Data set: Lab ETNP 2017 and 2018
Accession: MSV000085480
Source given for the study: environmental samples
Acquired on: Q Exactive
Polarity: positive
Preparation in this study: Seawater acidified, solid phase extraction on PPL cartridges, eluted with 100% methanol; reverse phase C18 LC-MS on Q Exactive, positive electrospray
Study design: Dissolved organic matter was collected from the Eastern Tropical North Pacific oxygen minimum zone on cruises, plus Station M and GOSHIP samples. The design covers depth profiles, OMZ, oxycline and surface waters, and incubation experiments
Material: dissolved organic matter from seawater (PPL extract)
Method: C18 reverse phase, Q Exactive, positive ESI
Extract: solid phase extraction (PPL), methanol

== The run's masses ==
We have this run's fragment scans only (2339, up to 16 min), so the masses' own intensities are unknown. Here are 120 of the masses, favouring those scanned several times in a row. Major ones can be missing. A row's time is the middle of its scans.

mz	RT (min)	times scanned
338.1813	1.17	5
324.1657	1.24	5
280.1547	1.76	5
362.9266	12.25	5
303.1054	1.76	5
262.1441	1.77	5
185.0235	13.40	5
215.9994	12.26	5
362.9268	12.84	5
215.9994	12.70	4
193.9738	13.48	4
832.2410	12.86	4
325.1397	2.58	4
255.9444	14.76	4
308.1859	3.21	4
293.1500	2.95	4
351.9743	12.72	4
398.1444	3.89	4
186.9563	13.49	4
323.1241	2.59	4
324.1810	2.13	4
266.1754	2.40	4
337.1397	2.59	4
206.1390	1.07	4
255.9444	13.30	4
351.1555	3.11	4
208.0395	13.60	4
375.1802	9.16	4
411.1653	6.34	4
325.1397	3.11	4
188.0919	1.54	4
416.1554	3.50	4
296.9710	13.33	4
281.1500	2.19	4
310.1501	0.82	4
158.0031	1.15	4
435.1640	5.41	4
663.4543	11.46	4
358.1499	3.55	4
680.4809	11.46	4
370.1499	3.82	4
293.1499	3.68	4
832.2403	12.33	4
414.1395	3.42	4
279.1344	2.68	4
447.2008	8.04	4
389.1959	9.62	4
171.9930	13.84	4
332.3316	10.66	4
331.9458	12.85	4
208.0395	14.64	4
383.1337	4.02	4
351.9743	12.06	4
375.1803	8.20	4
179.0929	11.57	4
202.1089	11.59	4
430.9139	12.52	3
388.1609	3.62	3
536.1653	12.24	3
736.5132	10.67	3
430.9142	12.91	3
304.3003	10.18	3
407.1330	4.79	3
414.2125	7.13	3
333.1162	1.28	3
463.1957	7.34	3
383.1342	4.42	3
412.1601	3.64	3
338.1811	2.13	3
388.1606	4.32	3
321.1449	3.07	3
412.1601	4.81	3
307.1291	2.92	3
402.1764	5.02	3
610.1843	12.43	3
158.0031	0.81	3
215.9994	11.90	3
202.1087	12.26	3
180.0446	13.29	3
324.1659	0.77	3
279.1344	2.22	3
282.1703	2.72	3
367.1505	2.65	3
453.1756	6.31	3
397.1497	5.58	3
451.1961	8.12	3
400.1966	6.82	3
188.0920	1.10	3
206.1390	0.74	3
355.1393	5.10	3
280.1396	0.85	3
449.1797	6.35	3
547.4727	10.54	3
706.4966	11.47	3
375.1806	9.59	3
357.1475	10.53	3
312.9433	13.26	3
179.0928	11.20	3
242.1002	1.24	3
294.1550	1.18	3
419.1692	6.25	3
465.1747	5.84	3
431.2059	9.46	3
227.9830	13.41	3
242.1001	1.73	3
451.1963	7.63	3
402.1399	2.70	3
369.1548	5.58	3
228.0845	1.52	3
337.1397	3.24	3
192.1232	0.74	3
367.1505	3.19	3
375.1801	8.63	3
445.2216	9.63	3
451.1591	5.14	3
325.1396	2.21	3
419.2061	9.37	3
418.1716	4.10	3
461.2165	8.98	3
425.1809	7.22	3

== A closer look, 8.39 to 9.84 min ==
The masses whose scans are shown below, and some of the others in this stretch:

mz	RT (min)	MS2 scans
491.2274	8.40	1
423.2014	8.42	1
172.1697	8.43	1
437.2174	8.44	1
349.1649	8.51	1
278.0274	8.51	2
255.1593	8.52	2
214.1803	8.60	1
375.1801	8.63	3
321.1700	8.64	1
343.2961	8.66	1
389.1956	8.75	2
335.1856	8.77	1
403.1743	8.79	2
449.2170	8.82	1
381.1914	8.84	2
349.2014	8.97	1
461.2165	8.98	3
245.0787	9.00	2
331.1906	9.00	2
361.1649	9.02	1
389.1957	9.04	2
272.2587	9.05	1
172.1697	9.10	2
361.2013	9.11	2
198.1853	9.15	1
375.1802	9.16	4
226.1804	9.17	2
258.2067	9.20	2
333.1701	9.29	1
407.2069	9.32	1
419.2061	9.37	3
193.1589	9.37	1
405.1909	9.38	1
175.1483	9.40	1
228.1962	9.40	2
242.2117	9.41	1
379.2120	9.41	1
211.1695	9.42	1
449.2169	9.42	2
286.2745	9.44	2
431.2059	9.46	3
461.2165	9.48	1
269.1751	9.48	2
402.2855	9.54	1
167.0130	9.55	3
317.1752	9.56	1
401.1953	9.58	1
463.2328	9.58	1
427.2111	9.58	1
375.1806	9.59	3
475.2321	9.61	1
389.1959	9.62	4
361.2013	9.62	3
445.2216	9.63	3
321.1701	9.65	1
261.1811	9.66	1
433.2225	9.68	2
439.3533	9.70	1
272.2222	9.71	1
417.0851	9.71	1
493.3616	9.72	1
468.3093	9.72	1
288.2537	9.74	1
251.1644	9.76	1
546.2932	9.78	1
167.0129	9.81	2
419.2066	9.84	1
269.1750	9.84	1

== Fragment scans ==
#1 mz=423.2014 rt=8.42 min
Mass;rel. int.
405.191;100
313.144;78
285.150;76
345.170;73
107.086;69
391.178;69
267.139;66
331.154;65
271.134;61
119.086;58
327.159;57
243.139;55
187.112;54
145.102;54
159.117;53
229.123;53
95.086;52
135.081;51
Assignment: Likely formula C22H30O8 ([M+H]+, ion C22H31O8+).
Annotated peaks:
- m/z 405.191 C22H29O7+ (H2O lost)
- m/z 345.170 C20H25O5+ (C2H6O3 lost)
- m/z 331.154 C19H23O5+ (C3H8O3 lost)
- m/z 327.159 C20H23O4+
- m/z 313.144 C19H21O4+
- m/z 285.150 C18H21O3+
- m/z 271.134 C17H19O3+
- m/z 243.139 C16H19O2+
- m/z 229.123 C15H17O2+
- m/z 187.112 C13H15O+
- m/z 159.117 C12H15+
- m/z 145.102 C11H13+
- m/z 135.081 C9H11O+
- m/z 119.086 C9H11+
- m/z 107.086 C8H11+
- m/z 95.086 C7H11+

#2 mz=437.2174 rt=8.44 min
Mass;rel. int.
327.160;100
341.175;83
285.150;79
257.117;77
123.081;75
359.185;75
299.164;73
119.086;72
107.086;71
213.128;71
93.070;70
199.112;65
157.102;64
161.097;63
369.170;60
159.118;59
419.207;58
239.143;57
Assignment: The ion is C23H33O8+.
Annotated peaks:
- m/z 419.207 C23H31O7+ (H2O lost)
- m/z 369.170 C22H25O5+
- m/z 359.185 C21H27O5+ (C2H6O3 lost)
- m/z 341.175 C21H25O4+
- m/z 327.160 C20H23O4+
- m/z 299.164 C19H23O3+
- m/z 285.150 C18H21O3+
- m/z 257.117 C16H17O3+
- m/z 239.143 C17H19O+
- m/z 213.128 C15H17O+
- m/z 199.112 C14H15O+
- m/z 161.097 C11H13O+
- m/z 159.118 C12H15+
- m/z 157.102 C12H13+
- m/z 123.081 C8H11O+
- m/z 119.086 C9H11+
- m/z 107.086 C8H11+
- m/z 93.070 C7H9+

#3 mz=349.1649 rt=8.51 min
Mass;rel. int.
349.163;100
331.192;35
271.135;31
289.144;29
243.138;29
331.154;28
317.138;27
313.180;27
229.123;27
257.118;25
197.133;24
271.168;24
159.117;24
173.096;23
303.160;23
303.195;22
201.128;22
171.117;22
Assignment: The ion is C19H25O6+.
Annotated peaks:
- m/z 349.163 C19H25O6+ precursor
- m/z 331.154 C19H23O5+ (H2O lost)
- m/z 317.138 C18H21O5+ (CH4O lost)
- m/z 303.160 C18H23O4+ (CH2O2 lost)
- m/z 289.144 C17H21O4+ (C2H4O2 lost)
- m/z 257.118 C16H17O3+ (C3H8O3 lost)
- m/z 243.138 C16H19O2+
- m/z 229.123 C15H17O2+
- m/z 201.128 C14H17O+
- m/z 197.133 C15H17+
- m/z 173.096 C12H13O+
- m/z 171.117 C13H15+
- m/z 159.117 C12H15+

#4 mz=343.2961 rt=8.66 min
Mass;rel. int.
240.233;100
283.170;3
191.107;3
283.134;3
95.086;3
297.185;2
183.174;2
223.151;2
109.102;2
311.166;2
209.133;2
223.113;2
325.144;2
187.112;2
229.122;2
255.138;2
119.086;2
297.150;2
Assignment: The ion is C19H39N2O3+. Likely class: Carboxylic acids and derivatives.
Annotated peaks:
- m/z 240.233 C15H30NO+

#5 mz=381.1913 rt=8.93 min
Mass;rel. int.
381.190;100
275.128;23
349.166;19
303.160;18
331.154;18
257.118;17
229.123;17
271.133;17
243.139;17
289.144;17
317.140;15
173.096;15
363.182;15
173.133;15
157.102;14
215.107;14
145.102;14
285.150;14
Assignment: Likely formula C20H28O7 ([M+H]+, ion C20H29O7+).
Annotated peaks:
- m/z 381.190 C20H29O7+ precursor
- m/z 363.182 C20H27O6+ (H2O lost)
- m/z 349.166 C19H25O6+ (CH4O lost)
- m/z 331.154 C19H23O5+
- m/z 317.140 C18H21O5+
- m/z 303.160 C18H23O4+ (C2H6O3 lost)
- m/z 289.144 C17H21O4+ (C3H8O3 lost)
- m/z 285.150 C18H21O3+
- m/z 275.128 C16H19O4+
- m/z 271.133 C17H19O3+
- m/z 243.139 C16H19O2+
- m/z 229.123 C15H17O2+
- m/z 215.107 C14H15O2+
- m/z 173.133 C13H17+
- m/z 173.096 C12H13O+
- m/z 157.102 C12H13+
- m/z 145.102 C11H13+

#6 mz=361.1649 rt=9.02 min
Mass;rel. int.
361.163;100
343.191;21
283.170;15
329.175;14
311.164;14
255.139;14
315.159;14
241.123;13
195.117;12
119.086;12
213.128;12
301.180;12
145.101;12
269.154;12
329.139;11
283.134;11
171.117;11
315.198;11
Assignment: The ion is C20H25O6+.
Annotated peaks:
- m/z 361.163 C20H25O6+ precursor
- m/z 329.139 C19H21O5+ (CH4O lost)
- m/z 315.159 C19H23O4+ (CH2O2 lost)
- m/z 283.170 C19H23O2+ (CH2O4 lost)
- m/z 283.134 C18H19O3+ (C2H6O3 lost)
- m/z 269.154 C18H21O2+ (C2H4O4 lost)
- m/z 255.139 C17H19O2+
- m/z 241.123 C16H17O2+
- m/z 213.128 C15H17O+
- m/z 195.117 C15H15+
- m/z 171.117 C13H15+
- m/z 145.101 C11H13+
- m/z 119.086 C9H11+

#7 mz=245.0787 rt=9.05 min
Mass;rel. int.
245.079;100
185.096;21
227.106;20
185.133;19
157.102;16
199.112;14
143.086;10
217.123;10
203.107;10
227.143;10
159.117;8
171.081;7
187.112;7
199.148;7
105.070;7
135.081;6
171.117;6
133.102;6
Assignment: Ion formula probably C12H14NaO4+.

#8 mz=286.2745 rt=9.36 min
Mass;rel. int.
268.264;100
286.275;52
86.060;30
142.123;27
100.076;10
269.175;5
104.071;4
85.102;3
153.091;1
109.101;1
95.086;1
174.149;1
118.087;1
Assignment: Likely formula C17H35NO2 ([M+H]+, ion C17H36NO2+).
Annotated peaks:
- m/z 286.275 C17H36NO2+ precursor
- m/z 268.264 C17H34NO+ (H2O lost)
- m/z 142.123 C8H16NO+
- m/z 100.076 C5H10NO+
- m/z 86.060 C4H8NO+

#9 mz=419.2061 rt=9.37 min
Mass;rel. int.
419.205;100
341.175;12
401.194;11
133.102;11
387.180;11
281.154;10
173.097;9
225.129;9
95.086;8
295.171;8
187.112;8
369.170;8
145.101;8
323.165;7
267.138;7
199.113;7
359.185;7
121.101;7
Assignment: Ion formula probably C23H31O7+.
Annotated peaks:
- m/z 419.205 C23H31O7+ precursor
- m/z 387.180 C22H27O6+ (CH4O lost)
- m/z 369.170 C22H25O5+
- m/z 359.185 C21H27O5+ (C2H4O2 lost)
- m/z 341.175 C21H25O4+ (C2H6O3 lost)
- m/z 323.165 C21H23O3+
- m/z 295.171 C20H23O2+
- m/z 281.154 C19H21O2+
- m/z 267.138 C18H19O2+
- m/z 225.129 C16H17O+
- m/z 199.113 C14H15O+
- m/z 187.112 C13H15O+
- m/z 173.097 C12H13O+
- m/z 145.101 C11H13+
- m/z 133.102 C10H13+
- m/z 121.101 C9H13+
- m/z 95.086 C7H11+

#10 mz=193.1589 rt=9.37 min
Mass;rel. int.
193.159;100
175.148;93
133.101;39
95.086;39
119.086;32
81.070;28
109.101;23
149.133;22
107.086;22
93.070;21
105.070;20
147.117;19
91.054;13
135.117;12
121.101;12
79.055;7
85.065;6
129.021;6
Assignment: The ion is C13H21O+. Possibly formed in the source.
Annotated peaks:
- m/z 193.159 C13H21O+ precursor
- m/z 175.148 C13H19+ (H2O lost)
- m/z 149.133 C11H17+ (C2H4O lost)
- m/z 147.117 C11H15+ (C2H6O lost)
- m/z 135.117 C10H15+ (C3H6O lost)
- m/z 133.101 C10H13+ (C3H8O lost)
- m/z 121.101 C9H13+ (C4H8O lost)
- m/z 119.086 C9H11+ (C4H10O lost)
- m/z 109.101 C8H13+ (C5H8O lost)
- m/z 107.086 C8H11+ (C5H10O lost)
- m/z 105.070 C8H9+ (C5H12O lost)
- m/z 95.086 C7H11+ (C6H10O lost)
- m/z 93.070 C7H9+
- m/z 91.054 C7H7+
- m/z 85.065 C5H9O+
- m/z 81.070 C6H9+
- m/z 79.055 C6H7+

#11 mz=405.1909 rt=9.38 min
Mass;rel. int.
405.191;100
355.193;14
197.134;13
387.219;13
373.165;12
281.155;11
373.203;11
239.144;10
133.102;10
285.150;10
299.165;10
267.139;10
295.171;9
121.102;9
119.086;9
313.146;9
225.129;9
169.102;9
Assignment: Ion formula probably C22H29O7+.
Annotated peaks:
- m/z 405.191 C22H29O7+ precursor
- m/z 373.165 C21H25O6+ (CH4O lost)
- m/z 299.165 C19H23O3+
- m/z 295.171 C20H23O2+
- m/z 281.155 C19H21O2+
- m/z 267.139 C18H19O2+
- m/z 239.144 C17H19O+
- m/z 197.134 C15H17+
- m/z 169.102 C13H13+
- m/z 133.102 C10H13+
- m/z 121.102 C9H13+
- m/z 119.086 C9H11+
Chance of each structure for C22H28O7 [M+H]+:
- C=C1CC23CC1(O)CCC2C12CCC(OC(C)=O)C(C)(C(=O)O1)C2C3C(=O)OC, p=0.05
- COC(=O)C1CC(OC)C(=O)C2C1(C)CCC1C(=O)OC(c3ccoc3)CC12C, p=0.05
- other, p=0.90

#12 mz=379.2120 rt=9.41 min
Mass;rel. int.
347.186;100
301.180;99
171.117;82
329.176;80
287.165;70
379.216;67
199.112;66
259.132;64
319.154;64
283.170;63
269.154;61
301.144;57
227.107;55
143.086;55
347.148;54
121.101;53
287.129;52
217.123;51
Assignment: The ion is C21H31O6+.
Annotated peaks:
- m/z 379.216 C21H31O6+ precursor
- m/z 347.186 C20H27O5+ (CH4O lost)
- m/z 329.176 C20H25O4+
- m/z 319.154 C18H23O5+ (C3H8O lost)
- m/z 301.180 C19H25O3+ (C2H6O3 lost)
- m/z 301.144 C18H21O4+
- m/z 287.165 C18H23O3+ (C3H8O3 lost)
- m/z 283.170 C19H23O2+
- m/z 269.154 C18H21O2+
- m/z 217.123 C14H17O2+
- m/z 199.112 C14H15O+
- m/z 171.117 C13H15+
- m/z 143.086 C11H11+
- m/z 121.101 C9H13+

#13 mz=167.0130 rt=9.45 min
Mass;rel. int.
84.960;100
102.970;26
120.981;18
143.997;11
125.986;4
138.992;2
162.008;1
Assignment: Reads as inorganic or metal-containing ion.

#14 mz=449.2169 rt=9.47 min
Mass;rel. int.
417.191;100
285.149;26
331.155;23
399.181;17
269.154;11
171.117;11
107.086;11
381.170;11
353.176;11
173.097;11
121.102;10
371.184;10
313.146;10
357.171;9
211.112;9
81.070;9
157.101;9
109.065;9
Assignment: Neutral losses: CH4O to 417.191, C6H12O6 to 269.154. Tentative formulas, best first: C24H33O8+, score 0.76. If right, neutral C24H32O8, [M+H]+. Under C24H33O8+: fragment formulas: 417.191 C23H29O7+, 399.181 C23H27O6+, 381.170 C23H25O5+, 357.171 C21H25O5+, 353.176 C22H25O4+, 331.155 C19H23O5+, 285.149 C18H21O3+, 269.154 C18H21O2+, 211.112 C15H15O+, 173.097 C12H13O+, 171.117 C13H15+, 157.101 C12H13+, 121.102 C9H13+, 109.065 C7H9O+, 107.086 C8H11+, 81.070 C6H9+. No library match.

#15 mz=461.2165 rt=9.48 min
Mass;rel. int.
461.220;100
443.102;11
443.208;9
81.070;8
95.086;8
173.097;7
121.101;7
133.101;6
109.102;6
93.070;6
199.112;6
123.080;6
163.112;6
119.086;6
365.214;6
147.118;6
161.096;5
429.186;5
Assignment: Ion formula probably C25H33O8+. This scan alone may not settle the call.
Annotated peaks:
- m/z 461.220 C25H33O8+ precursor
- m/z 443.208 C25H31O7+ (H2O lost)
- m/z 199.112 C14H15O+
- m/z 173.097 C12H13O+
- m/z 163.112 C11H15O+
- m/z 161.096 C11H13O+
- m/z 147.118 C11H15+
- m/z 133.101 C10H13+
- m/z 123.080 C8H11O+
- m/z 121.101 C9H13+
- m/z 119.086 C9H11+
- m/z 109.102 C8H13+
- m/z 95.086 C7H11+
- m/z 93.070 C7H9+
- m/z 81.070 C6H9+

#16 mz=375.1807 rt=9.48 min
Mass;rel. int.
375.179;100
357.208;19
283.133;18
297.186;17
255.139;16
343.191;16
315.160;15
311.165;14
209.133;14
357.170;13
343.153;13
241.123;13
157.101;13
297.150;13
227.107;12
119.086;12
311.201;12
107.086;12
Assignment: The ion is C21H27O6+.
Annotated peaks:
- m/z 375.179 C21H27O6+ precursor
- m/z 357.170 C21H25O5+ (H2O lost)
- m/z 315.160 C19H23O4+ (C2H4O2 lost)
- m/z 311.165 C20H23O3+ (CH2O2 + H2O lost)
- m/z 297.186 C20H25O2+ (CH2O4 lost)
- m/z 297.150 C19H21O3+ (C2H6O3 lost)
- m/z 283.133 C18H19O3+ (C3H8O3 lost)
- m/z 255.139 C17H19O2+
- m/z 241.123 C16H17O2+
- m/z 227.107 C15H15O2+
- m/z 209.133 C16H17+
- m/z 157.101 C12H13+
- m/z 119.086 C9H11+
- m/z 107.086 C8H11+

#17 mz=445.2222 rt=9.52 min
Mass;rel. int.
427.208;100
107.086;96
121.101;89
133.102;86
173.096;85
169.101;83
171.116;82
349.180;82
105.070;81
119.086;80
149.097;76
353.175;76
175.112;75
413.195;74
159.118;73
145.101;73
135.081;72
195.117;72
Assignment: Ion formula probably C25H33O7+.
Annotated peaks:
- m/z 413.195 C24H29O6+ (CH4O lost)
- m/z 353.175 C22H25O4+ (C3H8O3 lost)
- m/z 349.180 C23H25O3+
- m/z 195.117 C15H15+
- m/z 175.112 C12H15O+
- m/z 173.096 C12H13O+
- m/z 171.116 C13H15+
- m/z 169.101 C13H13+
- m/z 159.118 C12H15+
- m/z 149.097 C10H13O+
- m/z 145.101 C11H13+
- m/z 135.081 C9H11O+
- m/z 133.102 C10H13+
- m/z 121.101 C9H13+
- m/z 119.086 C9H11+
- m/z 107.086 C8H11+
- m/z 105.070 C8H9+

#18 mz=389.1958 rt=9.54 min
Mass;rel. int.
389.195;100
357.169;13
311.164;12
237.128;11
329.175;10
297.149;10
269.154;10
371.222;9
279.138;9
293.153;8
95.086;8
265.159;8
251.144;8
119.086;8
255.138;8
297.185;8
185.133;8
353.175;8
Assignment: The ion is C22H29O6+.
Annotated peaks:
- m/z 389.195 C22H29O6+ precursor
- m/z 353.175 C22H25O4+ (2 H2O lost)
- m/z 329.175 C20H25O4+ (C2H4O2 lost)
- m/z 311.164 C20H23O3+ (C2H6O3 lost)
- m/z 297.185 C20H25O2+ (C2H4O4 lost)
- m/z 297.149 C19H21O3+ (C3H8O3 lost)
- m/z 293.153 C20H21O2+
- m/z 279.138 C19H19O2+
- m/z 269.154 C18H21O2+
- m/z 265.159 C19H21O+
- m/z 255.138 C17H19O2+
- m/z 251.144 C18H19O+
- m/z 237.128 C17H17O+
- m/z 185.133 C14H17+
- m/z 119.086 C9H11+
- m/z 95.086 C7H11+

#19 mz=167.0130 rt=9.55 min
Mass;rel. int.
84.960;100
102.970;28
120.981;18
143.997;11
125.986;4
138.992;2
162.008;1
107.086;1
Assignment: Reads as inorganic or metal-containing ion.

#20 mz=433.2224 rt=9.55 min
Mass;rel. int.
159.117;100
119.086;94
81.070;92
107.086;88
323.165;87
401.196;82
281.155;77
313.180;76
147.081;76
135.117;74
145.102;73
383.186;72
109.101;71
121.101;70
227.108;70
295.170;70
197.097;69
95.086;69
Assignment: The ion is C24H33O7+.
Annotated peaks:
- m/z 401.196 C23H29O6+ (CH4O lost)
- m/z 383.186 C23H27O5+
- m/z 323.165 C21H23O3+
- m/z 313.180 C20H25O3+
- m/z 295.170 C20H23O2+
- m/z 281.155 C19H21O2+
- m/z 227.108 C15H15O2+
- m/z 197.097 C14H13O+
- m/z 159.117 C12H15+
- m/z 147.081 C10H11O+
- m/z 145.102 C11H13+
- m/z 135.117 C10H15+
- m/z 121.101 C9H13+
- m/z 119.086 C9H11+
- m/z 109.101 C8H13+
- m/z 107.086 C8H11+
- m/z 95.086 C7H11+
- m/z 81.070 C6H9+

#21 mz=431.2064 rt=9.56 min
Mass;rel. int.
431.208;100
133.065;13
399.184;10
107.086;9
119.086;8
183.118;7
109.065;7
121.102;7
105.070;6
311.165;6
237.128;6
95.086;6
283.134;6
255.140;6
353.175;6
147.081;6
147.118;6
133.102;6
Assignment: Ion formula probably C24H31O7+.
Annotated peaks:
- m/z 431.208 C24H31O7+ precursor
- m/z 353.175 C22H25O4+ (C2H6O3 lost)
- m/z 311.165 C20H23O3+
- m/z 283.134 C18H19O3+
- m/z 237.128 C17H17O+
- m/z 183.118 C14H15+
- m/z 147.118 C11H15+
- m/z 147.081 C10H11O+
- m/z 133.102 C10H13+
- m/z 133.065 C9H9O+
- m/z 121.102 C9H13+
- m/z 119.086 C9H11+
- m/z 109.065 C7H9O+
- m/z 107.086 C8H11+
- m/z 105.070 C8H9+
- m/z 95.086 C7H11+

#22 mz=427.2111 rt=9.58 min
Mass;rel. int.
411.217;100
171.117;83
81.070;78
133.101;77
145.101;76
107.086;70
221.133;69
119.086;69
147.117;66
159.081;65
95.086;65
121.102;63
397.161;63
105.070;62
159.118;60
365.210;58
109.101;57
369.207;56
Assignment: Ion formula probably C25H31O6+. Another ion of the same compound would help confirm this.
Annotated peaks:
- m/z 369.207 C23H29O4+ (C2H2O2 lost)
- m/z 221.133 C17H17+
- m/z 171.117 C13H15+
- m/z 159.118 C12H15+
- m/z 159.081 C11H11O+
- m/z 147.117 C11H15+
- m/z 145.101 C11H13+
- m/z 133.101 C10H13+
- m/z 121.102 C9H13+
- m/z 119.086 C9H11+
- m/z 109.101 C8H13+
- m/z 107.086 C8H11+
- m/z 105.070 C8H9+
- m/z 95.086 C7H11+
- m/z 81.070 C6H9+

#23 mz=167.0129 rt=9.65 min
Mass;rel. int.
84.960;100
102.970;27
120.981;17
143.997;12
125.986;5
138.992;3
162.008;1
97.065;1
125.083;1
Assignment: Reads as inorganic or metal-containing ion.

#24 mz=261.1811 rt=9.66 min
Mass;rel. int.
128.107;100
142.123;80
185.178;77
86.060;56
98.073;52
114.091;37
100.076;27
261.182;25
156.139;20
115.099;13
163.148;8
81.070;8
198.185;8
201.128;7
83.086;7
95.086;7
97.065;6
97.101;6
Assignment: Likely formula C12H24N2O4 ([M+H]+, ion C12H25N2O4+).
Annotated peaks:
- m/z 261.182 C12H25N2O4+ precursor
- m/z 156.139 C9H18NO+
- m/z 142.123 C8H16NO+
- m/z 128.107 C7H14NO+
- m/z 114.091 C6H12NO+
- m/z 100.076 C5H10NO+
- m/z 97.101 C7H13+
- m/z 97.065 C6H9O+
- m/z 95.086 C7H11+
- m/z 86.060 C4H8NO+
- m/z 83.086 C6H11+
- m/z 81.070 C6H9+

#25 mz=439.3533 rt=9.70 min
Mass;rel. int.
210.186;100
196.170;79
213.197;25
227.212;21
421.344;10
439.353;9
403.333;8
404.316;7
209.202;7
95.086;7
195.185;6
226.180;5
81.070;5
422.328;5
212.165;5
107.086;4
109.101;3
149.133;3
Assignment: The ion is C25H47N2O4+.
Annotated peaks:
- m/z 439.353 C25H47N2O4+ precursor
- m/z 422.328 C25H44NO4+ (NH3 lost)
- m/z 421.344 C25H45N2O3+ (H2O lost)
- m/z 404.316 C25H42NO3+ (H2O + NH3 lost)
- m/z 403.333 C25H43N2O2+ (2 H2O lost)
- m/z 227.212 C13H27N2O+
- m/z 226.180 C13H24NO2+
- m/z 213.197 C12H25N2O+
- m/z 212.165 C12H22NO2+
- m/z 210.186 C13H24NO+
- m/z 209.202 C13H25N2+
- m/z 196.170 C12H22NO+
- m/z 195.185 C12H23N2+
- m/z 107.086 C8H11+
- m/z 95.086 C7H11+
- m/z 81.070 C6H9+

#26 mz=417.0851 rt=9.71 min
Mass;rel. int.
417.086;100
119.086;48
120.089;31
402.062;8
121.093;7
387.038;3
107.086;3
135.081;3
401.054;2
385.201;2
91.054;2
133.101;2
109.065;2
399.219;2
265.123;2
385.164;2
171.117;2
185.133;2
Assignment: Low-mass fragments fit 135.081 C9H11O+, 119.086 C9H11+, 107.086 C8H11+. Tentative formulas, best first: C20H18ClN2O6+, score 0.26. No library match.

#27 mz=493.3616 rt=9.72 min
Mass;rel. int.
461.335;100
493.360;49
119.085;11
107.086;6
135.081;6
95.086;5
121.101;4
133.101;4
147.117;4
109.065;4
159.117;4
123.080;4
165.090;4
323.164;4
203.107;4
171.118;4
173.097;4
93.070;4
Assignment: Neutral losses: CH4O to 461.335. Low-mass fragments fit 135.081 C9H11O+, 119.085 C9H11+, 107.086 C8H11+. Formula: undetermined. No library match.

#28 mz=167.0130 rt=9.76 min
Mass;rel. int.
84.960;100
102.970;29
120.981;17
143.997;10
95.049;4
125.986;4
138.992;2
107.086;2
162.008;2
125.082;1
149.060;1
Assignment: Reads as inorganic or metal-containing ion.

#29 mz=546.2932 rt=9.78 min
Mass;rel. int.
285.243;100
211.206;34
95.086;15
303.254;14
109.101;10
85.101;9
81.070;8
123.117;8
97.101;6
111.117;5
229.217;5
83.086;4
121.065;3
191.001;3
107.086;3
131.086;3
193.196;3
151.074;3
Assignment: Tentatively the lipid SQMG 14:0 (C23H44O11S, [M+NH4]+).
Annotated peaks:
- m/z 303.254 C17H35O4+
- m/z 285.243 C17H33O3+
- m/z 229.217 C14H29O2+
- m/z 211.206 C14H27O+
- m/z 123.117 C9H15+
- m/z 111.117 C8H15+
- m/z 109.101 C8H13+
- m/z 97.101 C7H13+
- m/z 95.086 C7H11+
- m/z 85.101 C6H13+
- m/z 83.086 C6H11+
- m/z 81.070 C6H9+

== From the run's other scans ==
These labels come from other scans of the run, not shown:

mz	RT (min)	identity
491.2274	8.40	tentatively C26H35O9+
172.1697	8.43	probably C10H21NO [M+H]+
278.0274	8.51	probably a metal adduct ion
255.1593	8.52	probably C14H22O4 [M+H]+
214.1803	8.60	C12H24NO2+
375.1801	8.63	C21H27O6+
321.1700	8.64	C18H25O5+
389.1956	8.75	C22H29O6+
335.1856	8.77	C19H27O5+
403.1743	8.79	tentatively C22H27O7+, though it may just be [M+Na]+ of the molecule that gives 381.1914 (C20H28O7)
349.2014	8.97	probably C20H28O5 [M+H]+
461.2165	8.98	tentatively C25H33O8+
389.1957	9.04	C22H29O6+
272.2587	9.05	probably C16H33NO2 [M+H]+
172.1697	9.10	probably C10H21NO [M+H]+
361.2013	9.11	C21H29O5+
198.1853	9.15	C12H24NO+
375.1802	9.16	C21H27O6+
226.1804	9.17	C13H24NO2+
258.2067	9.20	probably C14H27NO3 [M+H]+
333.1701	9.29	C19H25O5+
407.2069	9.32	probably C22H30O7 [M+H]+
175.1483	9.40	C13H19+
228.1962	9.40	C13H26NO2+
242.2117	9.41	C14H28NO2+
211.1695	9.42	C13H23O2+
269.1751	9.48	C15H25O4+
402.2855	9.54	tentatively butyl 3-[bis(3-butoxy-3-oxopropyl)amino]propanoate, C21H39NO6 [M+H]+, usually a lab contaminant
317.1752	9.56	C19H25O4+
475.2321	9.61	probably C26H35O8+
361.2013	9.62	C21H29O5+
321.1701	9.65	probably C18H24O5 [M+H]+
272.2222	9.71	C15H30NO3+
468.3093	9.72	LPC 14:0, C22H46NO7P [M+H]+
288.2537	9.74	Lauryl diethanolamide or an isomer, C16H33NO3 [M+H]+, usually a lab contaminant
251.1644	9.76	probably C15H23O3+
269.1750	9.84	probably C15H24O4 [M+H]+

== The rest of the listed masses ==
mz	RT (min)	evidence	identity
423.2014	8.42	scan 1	probably C22H30O8 [M+H]+
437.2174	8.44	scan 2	C23H33O8+
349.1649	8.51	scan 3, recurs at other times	C19H25O6+ (perhaps background, or a peak's tail)
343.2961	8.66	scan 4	C19H39N2O3+
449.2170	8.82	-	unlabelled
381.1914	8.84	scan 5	probably C20H28O7 [M+H]+
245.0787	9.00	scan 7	tentatively C12H14NaO4+
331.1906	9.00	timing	probably [M+H-H2O]+ of the molecule that gives 349.2014 (C20H28O5)
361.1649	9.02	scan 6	C20H25O6+
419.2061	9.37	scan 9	tentatively C23H31O7+
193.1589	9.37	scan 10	C13H21O+
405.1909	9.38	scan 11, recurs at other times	tentatively C22H29O7+ (perhaps background, or a peak's tail)
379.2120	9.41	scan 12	C21H31O6+
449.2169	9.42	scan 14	unlabelled
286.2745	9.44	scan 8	probably C17H35NO2 [M+H]+
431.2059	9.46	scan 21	tentatively C24H31O7+
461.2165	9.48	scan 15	tentatively C25H33O8+
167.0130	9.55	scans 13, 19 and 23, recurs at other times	probably an inorganic or metal-containing ion (perhaps background, or a peak's tail)
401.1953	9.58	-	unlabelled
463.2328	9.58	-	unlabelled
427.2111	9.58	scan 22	tentatively C25H31O6+
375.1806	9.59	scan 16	C21H27O6+
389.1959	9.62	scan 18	C22H29O6+
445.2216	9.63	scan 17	tentatively C25H33O7+
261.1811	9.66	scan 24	probably C12H24N2O4 [M+H]+
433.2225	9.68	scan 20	C24H33O7+
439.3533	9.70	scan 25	C25H47N2O4+
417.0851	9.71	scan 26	unlabelled
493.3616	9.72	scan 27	unlabelled
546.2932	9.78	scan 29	tentatively SQMG 14:0, C23H44O11S [M+NH4]+
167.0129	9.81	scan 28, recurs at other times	probably an inorganic or metal-containing ion (perhaps background, or a peak's tail)
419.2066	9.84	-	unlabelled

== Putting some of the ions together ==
- At 8.97 min, 2 masses probably come from one molecule, C20H28O5: 349.2014 [M+H]+ and 331.1906 [M+H-H2O]+.